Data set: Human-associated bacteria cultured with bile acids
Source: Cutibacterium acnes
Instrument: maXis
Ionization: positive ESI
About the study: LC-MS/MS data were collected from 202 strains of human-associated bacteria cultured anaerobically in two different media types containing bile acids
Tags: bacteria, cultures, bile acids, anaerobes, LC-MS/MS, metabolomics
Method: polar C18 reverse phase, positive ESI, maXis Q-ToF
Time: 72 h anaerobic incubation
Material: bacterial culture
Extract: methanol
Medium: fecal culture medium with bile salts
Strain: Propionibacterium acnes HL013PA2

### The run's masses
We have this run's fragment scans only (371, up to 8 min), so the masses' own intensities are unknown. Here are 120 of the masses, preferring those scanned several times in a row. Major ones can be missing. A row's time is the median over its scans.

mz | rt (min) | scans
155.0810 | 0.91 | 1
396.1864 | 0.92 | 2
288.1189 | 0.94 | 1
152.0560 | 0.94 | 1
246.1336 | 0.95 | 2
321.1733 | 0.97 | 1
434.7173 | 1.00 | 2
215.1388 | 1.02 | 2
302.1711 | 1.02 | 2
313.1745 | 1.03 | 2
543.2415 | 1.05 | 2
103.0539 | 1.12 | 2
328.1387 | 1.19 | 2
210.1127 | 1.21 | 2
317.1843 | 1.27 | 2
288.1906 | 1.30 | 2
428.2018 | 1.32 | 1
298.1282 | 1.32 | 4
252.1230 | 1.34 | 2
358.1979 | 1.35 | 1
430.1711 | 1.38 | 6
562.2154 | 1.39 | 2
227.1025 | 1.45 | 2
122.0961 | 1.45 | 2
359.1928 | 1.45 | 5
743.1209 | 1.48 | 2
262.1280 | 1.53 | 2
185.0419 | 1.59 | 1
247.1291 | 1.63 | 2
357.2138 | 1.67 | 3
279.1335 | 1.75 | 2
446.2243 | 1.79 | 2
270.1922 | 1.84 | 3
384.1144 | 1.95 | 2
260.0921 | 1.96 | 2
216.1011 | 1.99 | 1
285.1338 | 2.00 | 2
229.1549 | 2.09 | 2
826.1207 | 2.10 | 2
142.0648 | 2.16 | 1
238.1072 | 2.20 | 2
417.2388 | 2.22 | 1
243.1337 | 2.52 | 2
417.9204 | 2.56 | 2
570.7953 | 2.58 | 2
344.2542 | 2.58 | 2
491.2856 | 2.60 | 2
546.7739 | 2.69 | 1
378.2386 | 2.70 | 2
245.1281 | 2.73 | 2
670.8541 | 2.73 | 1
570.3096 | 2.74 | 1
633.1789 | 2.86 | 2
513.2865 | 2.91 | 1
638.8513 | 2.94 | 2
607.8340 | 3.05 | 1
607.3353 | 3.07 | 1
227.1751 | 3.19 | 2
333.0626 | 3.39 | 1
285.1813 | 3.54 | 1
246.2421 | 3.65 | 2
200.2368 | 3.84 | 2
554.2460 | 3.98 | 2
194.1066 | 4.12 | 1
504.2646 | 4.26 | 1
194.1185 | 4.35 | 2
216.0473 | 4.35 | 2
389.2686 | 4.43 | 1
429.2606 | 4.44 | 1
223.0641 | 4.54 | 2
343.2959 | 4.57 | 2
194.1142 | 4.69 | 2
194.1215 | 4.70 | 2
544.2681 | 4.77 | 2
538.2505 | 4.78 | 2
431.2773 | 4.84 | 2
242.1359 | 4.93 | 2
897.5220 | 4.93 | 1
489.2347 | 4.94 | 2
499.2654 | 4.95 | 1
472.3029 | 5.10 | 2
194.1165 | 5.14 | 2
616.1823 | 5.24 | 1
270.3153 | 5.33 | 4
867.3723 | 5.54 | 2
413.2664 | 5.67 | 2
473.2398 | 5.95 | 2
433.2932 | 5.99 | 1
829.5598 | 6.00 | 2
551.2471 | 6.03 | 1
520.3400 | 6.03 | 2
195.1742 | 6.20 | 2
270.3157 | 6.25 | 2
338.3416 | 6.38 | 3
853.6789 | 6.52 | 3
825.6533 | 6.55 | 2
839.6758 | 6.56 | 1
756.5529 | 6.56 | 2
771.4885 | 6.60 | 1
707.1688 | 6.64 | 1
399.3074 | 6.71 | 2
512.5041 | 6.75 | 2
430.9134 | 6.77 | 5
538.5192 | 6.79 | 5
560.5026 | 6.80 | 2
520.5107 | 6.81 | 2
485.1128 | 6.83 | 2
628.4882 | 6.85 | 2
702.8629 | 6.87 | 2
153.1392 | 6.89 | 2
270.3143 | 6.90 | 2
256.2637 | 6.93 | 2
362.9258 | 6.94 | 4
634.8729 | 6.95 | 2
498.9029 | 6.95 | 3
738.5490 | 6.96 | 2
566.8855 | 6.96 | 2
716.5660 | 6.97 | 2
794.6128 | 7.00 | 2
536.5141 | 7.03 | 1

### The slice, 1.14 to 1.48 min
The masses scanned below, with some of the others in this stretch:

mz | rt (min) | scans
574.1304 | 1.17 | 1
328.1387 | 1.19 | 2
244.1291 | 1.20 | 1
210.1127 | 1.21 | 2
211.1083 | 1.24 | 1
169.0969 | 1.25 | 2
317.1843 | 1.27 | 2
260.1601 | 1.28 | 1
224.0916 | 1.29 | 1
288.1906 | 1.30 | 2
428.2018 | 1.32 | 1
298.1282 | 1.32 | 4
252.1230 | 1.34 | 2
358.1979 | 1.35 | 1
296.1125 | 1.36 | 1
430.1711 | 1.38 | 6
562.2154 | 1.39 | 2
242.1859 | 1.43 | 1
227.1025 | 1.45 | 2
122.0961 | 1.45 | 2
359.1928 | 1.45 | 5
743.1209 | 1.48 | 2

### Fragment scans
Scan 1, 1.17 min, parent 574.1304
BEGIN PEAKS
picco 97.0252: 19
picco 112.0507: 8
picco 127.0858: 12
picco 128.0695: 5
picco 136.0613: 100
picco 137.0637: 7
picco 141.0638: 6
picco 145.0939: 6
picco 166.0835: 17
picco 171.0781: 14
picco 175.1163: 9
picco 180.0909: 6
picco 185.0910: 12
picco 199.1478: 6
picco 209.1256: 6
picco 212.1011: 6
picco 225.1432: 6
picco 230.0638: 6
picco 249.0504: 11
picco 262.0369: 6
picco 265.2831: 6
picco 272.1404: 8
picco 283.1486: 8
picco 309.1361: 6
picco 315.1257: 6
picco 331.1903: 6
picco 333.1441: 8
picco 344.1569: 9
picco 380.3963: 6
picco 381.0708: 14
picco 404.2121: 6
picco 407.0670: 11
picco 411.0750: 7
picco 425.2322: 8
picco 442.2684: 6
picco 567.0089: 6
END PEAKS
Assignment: Likely formula C19H24N7O12P ([M+H]+, ion C19H25N7O12P+).
Structure candidates for C19H24N7O12P [M+H]+, most likely first:
- Nc1ncnc2c1ncn2C1OC(CO)C(OP(=O)(O)OCC2OC(n3ccc(=O)[nH]c3=O)C(O)C2O)C1O, p=0.22
- Uridylyladenosine, Nc1ncnc2c1ncn2C1OC(COP(=O)(O)OC2C(CO)OC(n3ccc(=O)[nH]c3=O)C2O)C(O)C1O, p=0.13
- Nc1ncnc2c1ncn2C1OC(COP(=O)(O)OC2C(O)C(CO)OC2n2ccc(O)nc2=O)C(O)C1O, p=0.05
- Nc1ncnc2c1ncn2C1OC(CC2(n3ccc(=O)[nH]c3=O)OC(COP(=O)(O)O)C(O)C2O)C(O)C1O, p=0.04
- Nc1ncnc2c1ncn2C1OC(CC(OP(=O)(O)O)C2OC(n3ccc(=O)[nH]c3=O)C(O)C2O)C(O)C1O, p=0.03
- something else, p=0.53

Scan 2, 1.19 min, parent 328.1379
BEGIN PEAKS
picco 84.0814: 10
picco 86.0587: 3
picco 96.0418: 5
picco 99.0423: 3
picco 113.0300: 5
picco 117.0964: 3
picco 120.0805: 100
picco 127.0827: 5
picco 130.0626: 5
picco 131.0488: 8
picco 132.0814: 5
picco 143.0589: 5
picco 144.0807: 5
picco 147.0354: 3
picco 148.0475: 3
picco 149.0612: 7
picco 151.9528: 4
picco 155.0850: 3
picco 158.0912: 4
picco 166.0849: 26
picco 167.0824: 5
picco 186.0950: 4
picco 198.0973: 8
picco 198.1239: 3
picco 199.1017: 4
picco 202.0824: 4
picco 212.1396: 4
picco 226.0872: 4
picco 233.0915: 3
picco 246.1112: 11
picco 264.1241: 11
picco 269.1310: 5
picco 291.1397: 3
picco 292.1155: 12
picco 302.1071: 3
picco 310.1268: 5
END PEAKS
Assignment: Neutral losses: 2 H2O to 292.1155, C6H10O5 to 166.0849. Likely formula C15H21NO7 ([M+H]+, ion C15H22NO7+). A better scan would help confirm this.
Structure candidates for C15H21NO7 [M+H]+, most likely first:
- O=CC(NC(Cc1ccccc1)C(=O)O)C(O)C(O)C(O)CO, p=0.13
- something else, p=0.87

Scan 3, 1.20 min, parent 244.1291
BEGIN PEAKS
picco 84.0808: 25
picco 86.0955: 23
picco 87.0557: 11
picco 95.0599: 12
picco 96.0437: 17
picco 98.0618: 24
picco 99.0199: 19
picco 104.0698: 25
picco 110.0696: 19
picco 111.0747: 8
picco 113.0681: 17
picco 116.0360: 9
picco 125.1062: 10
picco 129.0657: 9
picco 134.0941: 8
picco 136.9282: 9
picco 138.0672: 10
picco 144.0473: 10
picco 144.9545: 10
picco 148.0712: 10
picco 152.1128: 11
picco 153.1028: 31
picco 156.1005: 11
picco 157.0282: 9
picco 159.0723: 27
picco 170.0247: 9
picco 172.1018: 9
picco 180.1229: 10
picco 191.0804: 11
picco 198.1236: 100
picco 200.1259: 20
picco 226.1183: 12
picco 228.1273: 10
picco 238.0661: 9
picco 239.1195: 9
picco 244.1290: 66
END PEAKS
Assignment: Neutral losses: H2O to 226.1183, CH2O2 to 198.1236. Best ion formula, uncertain: C10H18N3O4+.

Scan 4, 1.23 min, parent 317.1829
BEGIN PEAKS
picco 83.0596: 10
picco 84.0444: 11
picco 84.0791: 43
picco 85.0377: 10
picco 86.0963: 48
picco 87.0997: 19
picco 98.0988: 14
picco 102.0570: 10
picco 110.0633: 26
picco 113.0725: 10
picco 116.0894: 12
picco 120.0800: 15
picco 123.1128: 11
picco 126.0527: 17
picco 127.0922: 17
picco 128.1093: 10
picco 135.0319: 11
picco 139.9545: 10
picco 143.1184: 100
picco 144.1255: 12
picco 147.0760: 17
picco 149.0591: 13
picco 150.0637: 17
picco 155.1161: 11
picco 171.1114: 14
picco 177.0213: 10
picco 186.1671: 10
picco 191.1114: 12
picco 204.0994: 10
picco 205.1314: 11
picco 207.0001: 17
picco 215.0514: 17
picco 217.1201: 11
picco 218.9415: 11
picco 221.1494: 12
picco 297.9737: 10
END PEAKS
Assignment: Likely formula C13H24N4O5 ([M+H]+, ion C13H25N4O5+). A better scan would help confirm this.
Structure candidates for C13H24N4O5 [M+H]+, most likely first:
- Gly-Leu-Gln, CC(C)CC(NC(=O)CN)C(=O)NC(CCC(N)=O)C(=O)O, p=0.14
- Gly-Ile-Gln, CCC(C)C(NC(=O)CN)C(=O)NC(CCC(N)=O)C(=O)O, p=0.10
- something else, p=0.76

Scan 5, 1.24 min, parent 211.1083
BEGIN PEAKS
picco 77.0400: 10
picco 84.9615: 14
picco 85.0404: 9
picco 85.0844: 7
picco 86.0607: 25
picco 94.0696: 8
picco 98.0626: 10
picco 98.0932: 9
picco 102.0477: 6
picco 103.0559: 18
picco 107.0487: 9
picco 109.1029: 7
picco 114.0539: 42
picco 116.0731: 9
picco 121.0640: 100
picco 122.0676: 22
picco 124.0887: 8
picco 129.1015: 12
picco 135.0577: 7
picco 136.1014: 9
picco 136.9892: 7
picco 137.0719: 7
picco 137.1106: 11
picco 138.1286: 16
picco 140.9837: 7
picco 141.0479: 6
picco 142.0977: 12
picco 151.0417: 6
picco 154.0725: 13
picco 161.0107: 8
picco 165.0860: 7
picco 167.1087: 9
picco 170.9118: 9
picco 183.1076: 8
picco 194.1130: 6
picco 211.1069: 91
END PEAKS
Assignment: Best ion formula, uncertain: C10H15N2O3+. A better scan would help confirm this.

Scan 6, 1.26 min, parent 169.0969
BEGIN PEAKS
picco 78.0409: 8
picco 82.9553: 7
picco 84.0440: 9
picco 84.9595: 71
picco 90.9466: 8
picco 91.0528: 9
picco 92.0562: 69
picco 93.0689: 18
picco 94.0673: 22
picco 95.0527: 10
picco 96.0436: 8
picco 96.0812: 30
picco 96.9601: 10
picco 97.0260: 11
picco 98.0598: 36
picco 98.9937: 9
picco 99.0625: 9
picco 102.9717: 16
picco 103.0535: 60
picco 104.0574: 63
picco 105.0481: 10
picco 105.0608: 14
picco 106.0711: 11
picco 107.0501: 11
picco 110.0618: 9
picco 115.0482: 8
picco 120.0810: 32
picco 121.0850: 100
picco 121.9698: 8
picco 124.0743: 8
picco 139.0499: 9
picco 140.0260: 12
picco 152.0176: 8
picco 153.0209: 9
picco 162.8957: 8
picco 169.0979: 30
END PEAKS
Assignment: Best ion formula, uncertain: C8H13N2O2+. Some main peaks are unassigned, so the spectrum may be mixed.

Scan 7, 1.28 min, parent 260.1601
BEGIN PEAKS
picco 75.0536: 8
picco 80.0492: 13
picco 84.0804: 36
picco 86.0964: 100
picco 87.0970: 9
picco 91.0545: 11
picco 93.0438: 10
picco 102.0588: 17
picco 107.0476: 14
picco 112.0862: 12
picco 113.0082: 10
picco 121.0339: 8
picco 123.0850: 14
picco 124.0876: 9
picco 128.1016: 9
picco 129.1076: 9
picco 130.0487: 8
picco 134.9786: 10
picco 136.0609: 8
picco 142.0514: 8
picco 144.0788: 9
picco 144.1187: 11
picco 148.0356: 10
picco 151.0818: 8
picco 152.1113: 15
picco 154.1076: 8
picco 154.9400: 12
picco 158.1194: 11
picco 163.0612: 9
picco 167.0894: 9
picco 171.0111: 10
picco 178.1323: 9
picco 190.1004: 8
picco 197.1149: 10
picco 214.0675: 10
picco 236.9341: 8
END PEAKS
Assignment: Likely formula C11H21N3O4 ([M+H]+, ion C11H22N3O4+). A better scan would help confirm this.
Structure candidates for C11H21N3O4 [M+H]+, most likely first:
- Gly-Ile-Ala, CCC(C)C(NC(=O)CN)C(=O)NC(C)C(=O)O, p=0.32
- something else, p=0.68

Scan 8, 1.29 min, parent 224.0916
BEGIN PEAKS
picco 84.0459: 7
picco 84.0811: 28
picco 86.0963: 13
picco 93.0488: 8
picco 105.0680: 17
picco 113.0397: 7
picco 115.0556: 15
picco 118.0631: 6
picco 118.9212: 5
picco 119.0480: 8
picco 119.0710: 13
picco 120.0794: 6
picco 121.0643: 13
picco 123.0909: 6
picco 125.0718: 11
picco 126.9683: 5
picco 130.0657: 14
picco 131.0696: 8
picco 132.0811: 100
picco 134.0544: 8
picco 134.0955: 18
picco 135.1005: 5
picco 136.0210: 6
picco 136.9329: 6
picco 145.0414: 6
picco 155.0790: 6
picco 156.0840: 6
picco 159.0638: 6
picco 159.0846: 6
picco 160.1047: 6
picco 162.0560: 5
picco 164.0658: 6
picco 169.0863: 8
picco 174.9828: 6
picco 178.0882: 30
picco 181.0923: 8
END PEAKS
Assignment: Likely formula C11H13NO4 ([M+H]+, ion C11H14NO4+).

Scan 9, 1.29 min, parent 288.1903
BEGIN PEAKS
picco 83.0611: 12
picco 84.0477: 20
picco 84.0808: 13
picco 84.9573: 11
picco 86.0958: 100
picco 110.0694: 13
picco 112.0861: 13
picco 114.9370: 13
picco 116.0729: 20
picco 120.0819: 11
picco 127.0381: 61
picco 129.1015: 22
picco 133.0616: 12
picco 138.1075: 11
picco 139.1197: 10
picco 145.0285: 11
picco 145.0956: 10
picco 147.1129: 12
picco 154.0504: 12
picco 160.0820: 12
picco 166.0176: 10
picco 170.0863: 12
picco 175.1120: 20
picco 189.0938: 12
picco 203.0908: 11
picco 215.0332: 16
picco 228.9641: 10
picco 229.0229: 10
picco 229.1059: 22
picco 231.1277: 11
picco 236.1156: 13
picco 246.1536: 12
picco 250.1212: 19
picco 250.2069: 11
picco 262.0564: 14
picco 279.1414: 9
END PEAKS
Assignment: Likely formula C13H25N3O4 ([M+H]+, ion C13H26N3O4+). A better scan would help confirm this.
Structure candidates for C13H25N3O4 [M+H]+, most likely first:
- Gly-Ile-Val, CCC(C)C(NC(=O)CN)C(=O)NC(C(=O)O)C(C)C, p=0.10
- Leu-Gly-Val, CC(C)CC(N)C(=O)NCC(=O)NC(C(=O)O)C(C)C, p=0.07
- Ile-Gly-Val, CCC(C)C(N)C(=O)NCC(=O)NC(C(=O)O)C(C)C, p=0.04
- Ile-Val-Gly, CCC(C)C(N)C(=O)NC(C(=O)NCC(=O)O)C(C)C, p=0.03
- something else, p=0.76

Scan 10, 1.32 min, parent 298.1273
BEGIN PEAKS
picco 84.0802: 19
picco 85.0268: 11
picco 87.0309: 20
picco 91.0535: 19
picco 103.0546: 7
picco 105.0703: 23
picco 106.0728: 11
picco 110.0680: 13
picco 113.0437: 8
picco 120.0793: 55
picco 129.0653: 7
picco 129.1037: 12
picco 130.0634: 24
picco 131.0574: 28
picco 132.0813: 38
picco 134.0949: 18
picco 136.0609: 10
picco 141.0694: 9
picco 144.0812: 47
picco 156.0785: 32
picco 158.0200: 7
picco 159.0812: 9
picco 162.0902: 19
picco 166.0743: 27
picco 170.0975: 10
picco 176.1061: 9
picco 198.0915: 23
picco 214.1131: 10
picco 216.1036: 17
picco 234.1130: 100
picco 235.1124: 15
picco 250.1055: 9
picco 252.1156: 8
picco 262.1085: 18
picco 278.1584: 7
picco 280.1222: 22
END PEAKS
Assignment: Likely formula C14H19NO6 ([M+H]+, ion C14H20NO6+).
Structure candidates for C14H19NO6 [M+H]+, most likely first:
- O=C(O)C(Cc1ccccc1)NCC1(O)OCC(O)C1O, p=0.38
- O=CC(O)C(O)C(O)CNC(Cc1ccccc1)C(=O)O (in silico), p=0.03
- something else, p=0.59

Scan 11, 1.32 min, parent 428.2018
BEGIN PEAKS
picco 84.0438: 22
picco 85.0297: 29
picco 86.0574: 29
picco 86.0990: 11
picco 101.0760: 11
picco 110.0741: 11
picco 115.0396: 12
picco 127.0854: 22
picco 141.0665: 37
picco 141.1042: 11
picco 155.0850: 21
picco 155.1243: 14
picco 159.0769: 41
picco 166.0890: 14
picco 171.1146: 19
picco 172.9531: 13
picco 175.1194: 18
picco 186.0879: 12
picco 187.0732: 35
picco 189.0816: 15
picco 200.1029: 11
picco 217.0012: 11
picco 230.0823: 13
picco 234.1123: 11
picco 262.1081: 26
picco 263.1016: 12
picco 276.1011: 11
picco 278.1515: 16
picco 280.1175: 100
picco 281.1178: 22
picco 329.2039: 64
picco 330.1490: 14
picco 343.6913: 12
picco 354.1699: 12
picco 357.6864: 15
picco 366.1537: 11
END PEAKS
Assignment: Fragments with one fitting formula: 155.0850 C12H11+, 115.0396 C5H7O3+, 84.0438 C4H6NO+. Possible markers: 84.0438 (glutamate or glutamine fragment).

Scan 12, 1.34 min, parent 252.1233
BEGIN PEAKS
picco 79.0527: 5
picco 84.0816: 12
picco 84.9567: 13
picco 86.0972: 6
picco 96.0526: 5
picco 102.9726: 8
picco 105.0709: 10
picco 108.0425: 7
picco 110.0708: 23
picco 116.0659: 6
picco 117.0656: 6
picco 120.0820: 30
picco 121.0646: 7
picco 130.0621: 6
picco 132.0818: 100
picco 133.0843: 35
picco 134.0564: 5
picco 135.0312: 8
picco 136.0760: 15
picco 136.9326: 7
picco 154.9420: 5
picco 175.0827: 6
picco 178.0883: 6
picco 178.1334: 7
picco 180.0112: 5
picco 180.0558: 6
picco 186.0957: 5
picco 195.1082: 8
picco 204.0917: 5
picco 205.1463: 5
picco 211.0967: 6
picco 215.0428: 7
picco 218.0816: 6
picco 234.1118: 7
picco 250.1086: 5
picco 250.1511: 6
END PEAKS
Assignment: Neutral losses: C5H8O4 to 120.0820. Best ion formula, uncertain: C13H18NO4+.

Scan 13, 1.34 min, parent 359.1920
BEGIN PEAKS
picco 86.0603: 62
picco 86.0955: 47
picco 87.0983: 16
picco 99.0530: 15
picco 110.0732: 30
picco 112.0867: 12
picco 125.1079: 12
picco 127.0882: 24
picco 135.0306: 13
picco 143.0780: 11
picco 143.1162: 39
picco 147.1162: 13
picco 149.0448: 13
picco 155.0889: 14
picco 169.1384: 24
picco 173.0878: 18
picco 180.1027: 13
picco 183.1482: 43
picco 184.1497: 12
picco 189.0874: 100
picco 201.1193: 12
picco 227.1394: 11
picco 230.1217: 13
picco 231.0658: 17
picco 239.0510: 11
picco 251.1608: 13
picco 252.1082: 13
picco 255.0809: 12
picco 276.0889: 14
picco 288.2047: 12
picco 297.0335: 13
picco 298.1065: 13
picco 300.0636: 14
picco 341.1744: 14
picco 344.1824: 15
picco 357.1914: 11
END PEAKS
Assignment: Best ion formula, uncertain: C15H27N4O6+. A better scan would help confirm this.
Structure candidates for C15H26N4O6 [M+H]+, most likely first:
- CCC(C)C(NC(=O)CNC(=O)CNC(=O)C(C)NC(C)=O)C(=O)O (in silico), p=0.08
- COC(=O)C(C)NC(=O)C(C)NC(=O)C(C)NC(=O)C(C)NC(C)=O, p=0.03
- something else, p=0.89

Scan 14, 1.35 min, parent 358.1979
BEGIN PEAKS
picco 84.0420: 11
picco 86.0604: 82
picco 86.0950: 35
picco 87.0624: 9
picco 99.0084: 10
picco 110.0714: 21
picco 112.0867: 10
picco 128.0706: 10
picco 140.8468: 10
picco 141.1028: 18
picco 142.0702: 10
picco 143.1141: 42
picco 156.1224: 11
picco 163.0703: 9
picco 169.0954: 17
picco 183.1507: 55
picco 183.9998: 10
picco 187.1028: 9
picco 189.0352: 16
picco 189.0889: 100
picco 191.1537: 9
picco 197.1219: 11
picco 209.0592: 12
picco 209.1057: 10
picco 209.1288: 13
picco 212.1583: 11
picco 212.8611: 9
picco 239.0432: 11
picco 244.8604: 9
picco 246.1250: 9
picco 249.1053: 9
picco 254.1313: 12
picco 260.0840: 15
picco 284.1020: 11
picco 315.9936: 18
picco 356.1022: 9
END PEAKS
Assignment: Best ion formula, uncertain: C16H28N3O6+. A better scan would help confirm this.

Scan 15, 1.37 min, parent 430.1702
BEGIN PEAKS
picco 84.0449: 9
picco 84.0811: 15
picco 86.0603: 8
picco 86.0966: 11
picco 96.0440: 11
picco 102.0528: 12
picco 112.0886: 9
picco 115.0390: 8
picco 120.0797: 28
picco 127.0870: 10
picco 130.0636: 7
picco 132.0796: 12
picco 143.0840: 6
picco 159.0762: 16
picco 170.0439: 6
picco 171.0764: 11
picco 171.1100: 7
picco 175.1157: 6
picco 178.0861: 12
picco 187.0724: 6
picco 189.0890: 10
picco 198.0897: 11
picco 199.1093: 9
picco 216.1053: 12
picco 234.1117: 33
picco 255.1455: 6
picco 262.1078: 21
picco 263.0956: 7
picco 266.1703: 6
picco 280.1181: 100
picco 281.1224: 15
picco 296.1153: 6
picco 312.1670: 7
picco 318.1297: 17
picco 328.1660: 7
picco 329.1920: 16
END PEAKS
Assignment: Likely formula C19H27NO10 ([M+H]+, ion C19H28NO10+). A better scan would help confirm this.

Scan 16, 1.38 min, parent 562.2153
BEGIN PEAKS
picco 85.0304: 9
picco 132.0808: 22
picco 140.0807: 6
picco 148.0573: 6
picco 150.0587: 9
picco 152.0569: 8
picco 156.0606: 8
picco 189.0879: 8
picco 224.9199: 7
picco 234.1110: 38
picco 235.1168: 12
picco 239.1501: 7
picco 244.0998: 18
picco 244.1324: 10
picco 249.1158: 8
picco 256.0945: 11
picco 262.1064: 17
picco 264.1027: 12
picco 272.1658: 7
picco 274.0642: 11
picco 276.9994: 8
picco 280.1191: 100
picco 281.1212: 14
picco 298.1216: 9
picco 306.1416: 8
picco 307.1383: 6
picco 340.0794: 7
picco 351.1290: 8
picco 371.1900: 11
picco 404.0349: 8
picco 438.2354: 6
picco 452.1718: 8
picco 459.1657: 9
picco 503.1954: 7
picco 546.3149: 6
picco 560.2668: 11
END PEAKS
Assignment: Best ion formula, uncertain: C24H36NO14+. A better scan would help confirm this.

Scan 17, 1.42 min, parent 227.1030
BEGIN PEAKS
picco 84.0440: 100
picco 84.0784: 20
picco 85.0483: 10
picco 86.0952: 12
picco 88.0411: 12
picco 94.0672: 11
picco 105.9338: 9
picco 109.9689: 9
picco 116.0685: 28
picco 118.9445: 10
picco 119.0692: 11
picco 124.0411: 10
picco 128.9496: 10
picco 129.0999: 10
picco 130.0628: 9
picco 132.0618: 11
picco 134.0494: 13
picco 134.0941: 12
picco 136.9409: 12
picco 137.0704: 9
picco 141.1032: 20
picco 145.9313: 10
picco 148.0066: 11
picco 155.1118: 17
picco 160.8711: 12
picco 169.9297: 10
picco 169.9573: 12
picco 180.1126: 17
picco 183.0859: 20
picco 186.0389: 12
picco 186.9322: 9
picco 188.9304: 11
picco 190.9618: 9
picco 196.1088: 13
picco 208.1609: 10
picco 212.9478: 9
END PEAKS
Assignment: Neutral losses: C3H2O3 to 141.1032. Best ion formula, uncertain: C10H15N2O4+. Some main peaks are unassigned, so the spectrum may be mixed.

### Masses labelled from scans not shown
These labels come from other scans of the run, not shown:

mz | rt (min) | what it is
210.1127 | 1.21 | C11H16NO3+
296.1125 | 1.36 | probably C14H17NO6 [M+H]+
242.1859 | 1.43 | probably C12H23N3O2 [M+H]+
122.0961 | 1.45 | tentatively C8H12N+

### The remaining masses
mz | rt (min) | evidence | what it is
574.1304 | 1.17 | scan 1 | probably C19H24N7O12P [M+H]+
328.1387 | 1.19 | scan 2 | probably C15H21NO7 [M+H]+
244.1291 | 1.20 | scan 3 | tentatively C10H18N3O4+
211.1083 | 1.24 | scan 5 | tentatively C10H15N2O3+
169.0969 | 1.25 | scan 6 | tentatively C8H13N2O2+ (the spectrum may be mixed)
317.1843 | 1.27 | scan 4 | probably C13H24N4O5 [M+H]+
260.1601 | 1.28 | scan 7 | probably C11H21N3O4 [M+H]+
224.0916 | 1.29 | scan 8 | probably C11H13NO4 [M+H]+
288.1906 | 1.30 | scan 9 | probably C13H25N3O4 [M+H]+
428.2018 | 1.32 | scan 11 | unknown
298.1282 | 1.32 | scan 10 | probably C14H19NO6 [M+H]+
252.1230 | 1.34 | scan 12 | tentatively C13H18NO4+
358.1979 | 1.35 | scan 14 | tentatively C16H28N3O6+
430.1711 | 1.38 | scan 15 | probably C19H27NO10 [M+H]+
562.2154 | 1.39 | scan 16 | tentatively C24H36NO14+
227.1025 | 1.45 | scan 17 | tentatively C10H15N2O4+ (the spectrum may be mixed)
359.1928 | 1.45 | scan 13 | tentatively C15H27N4O6+
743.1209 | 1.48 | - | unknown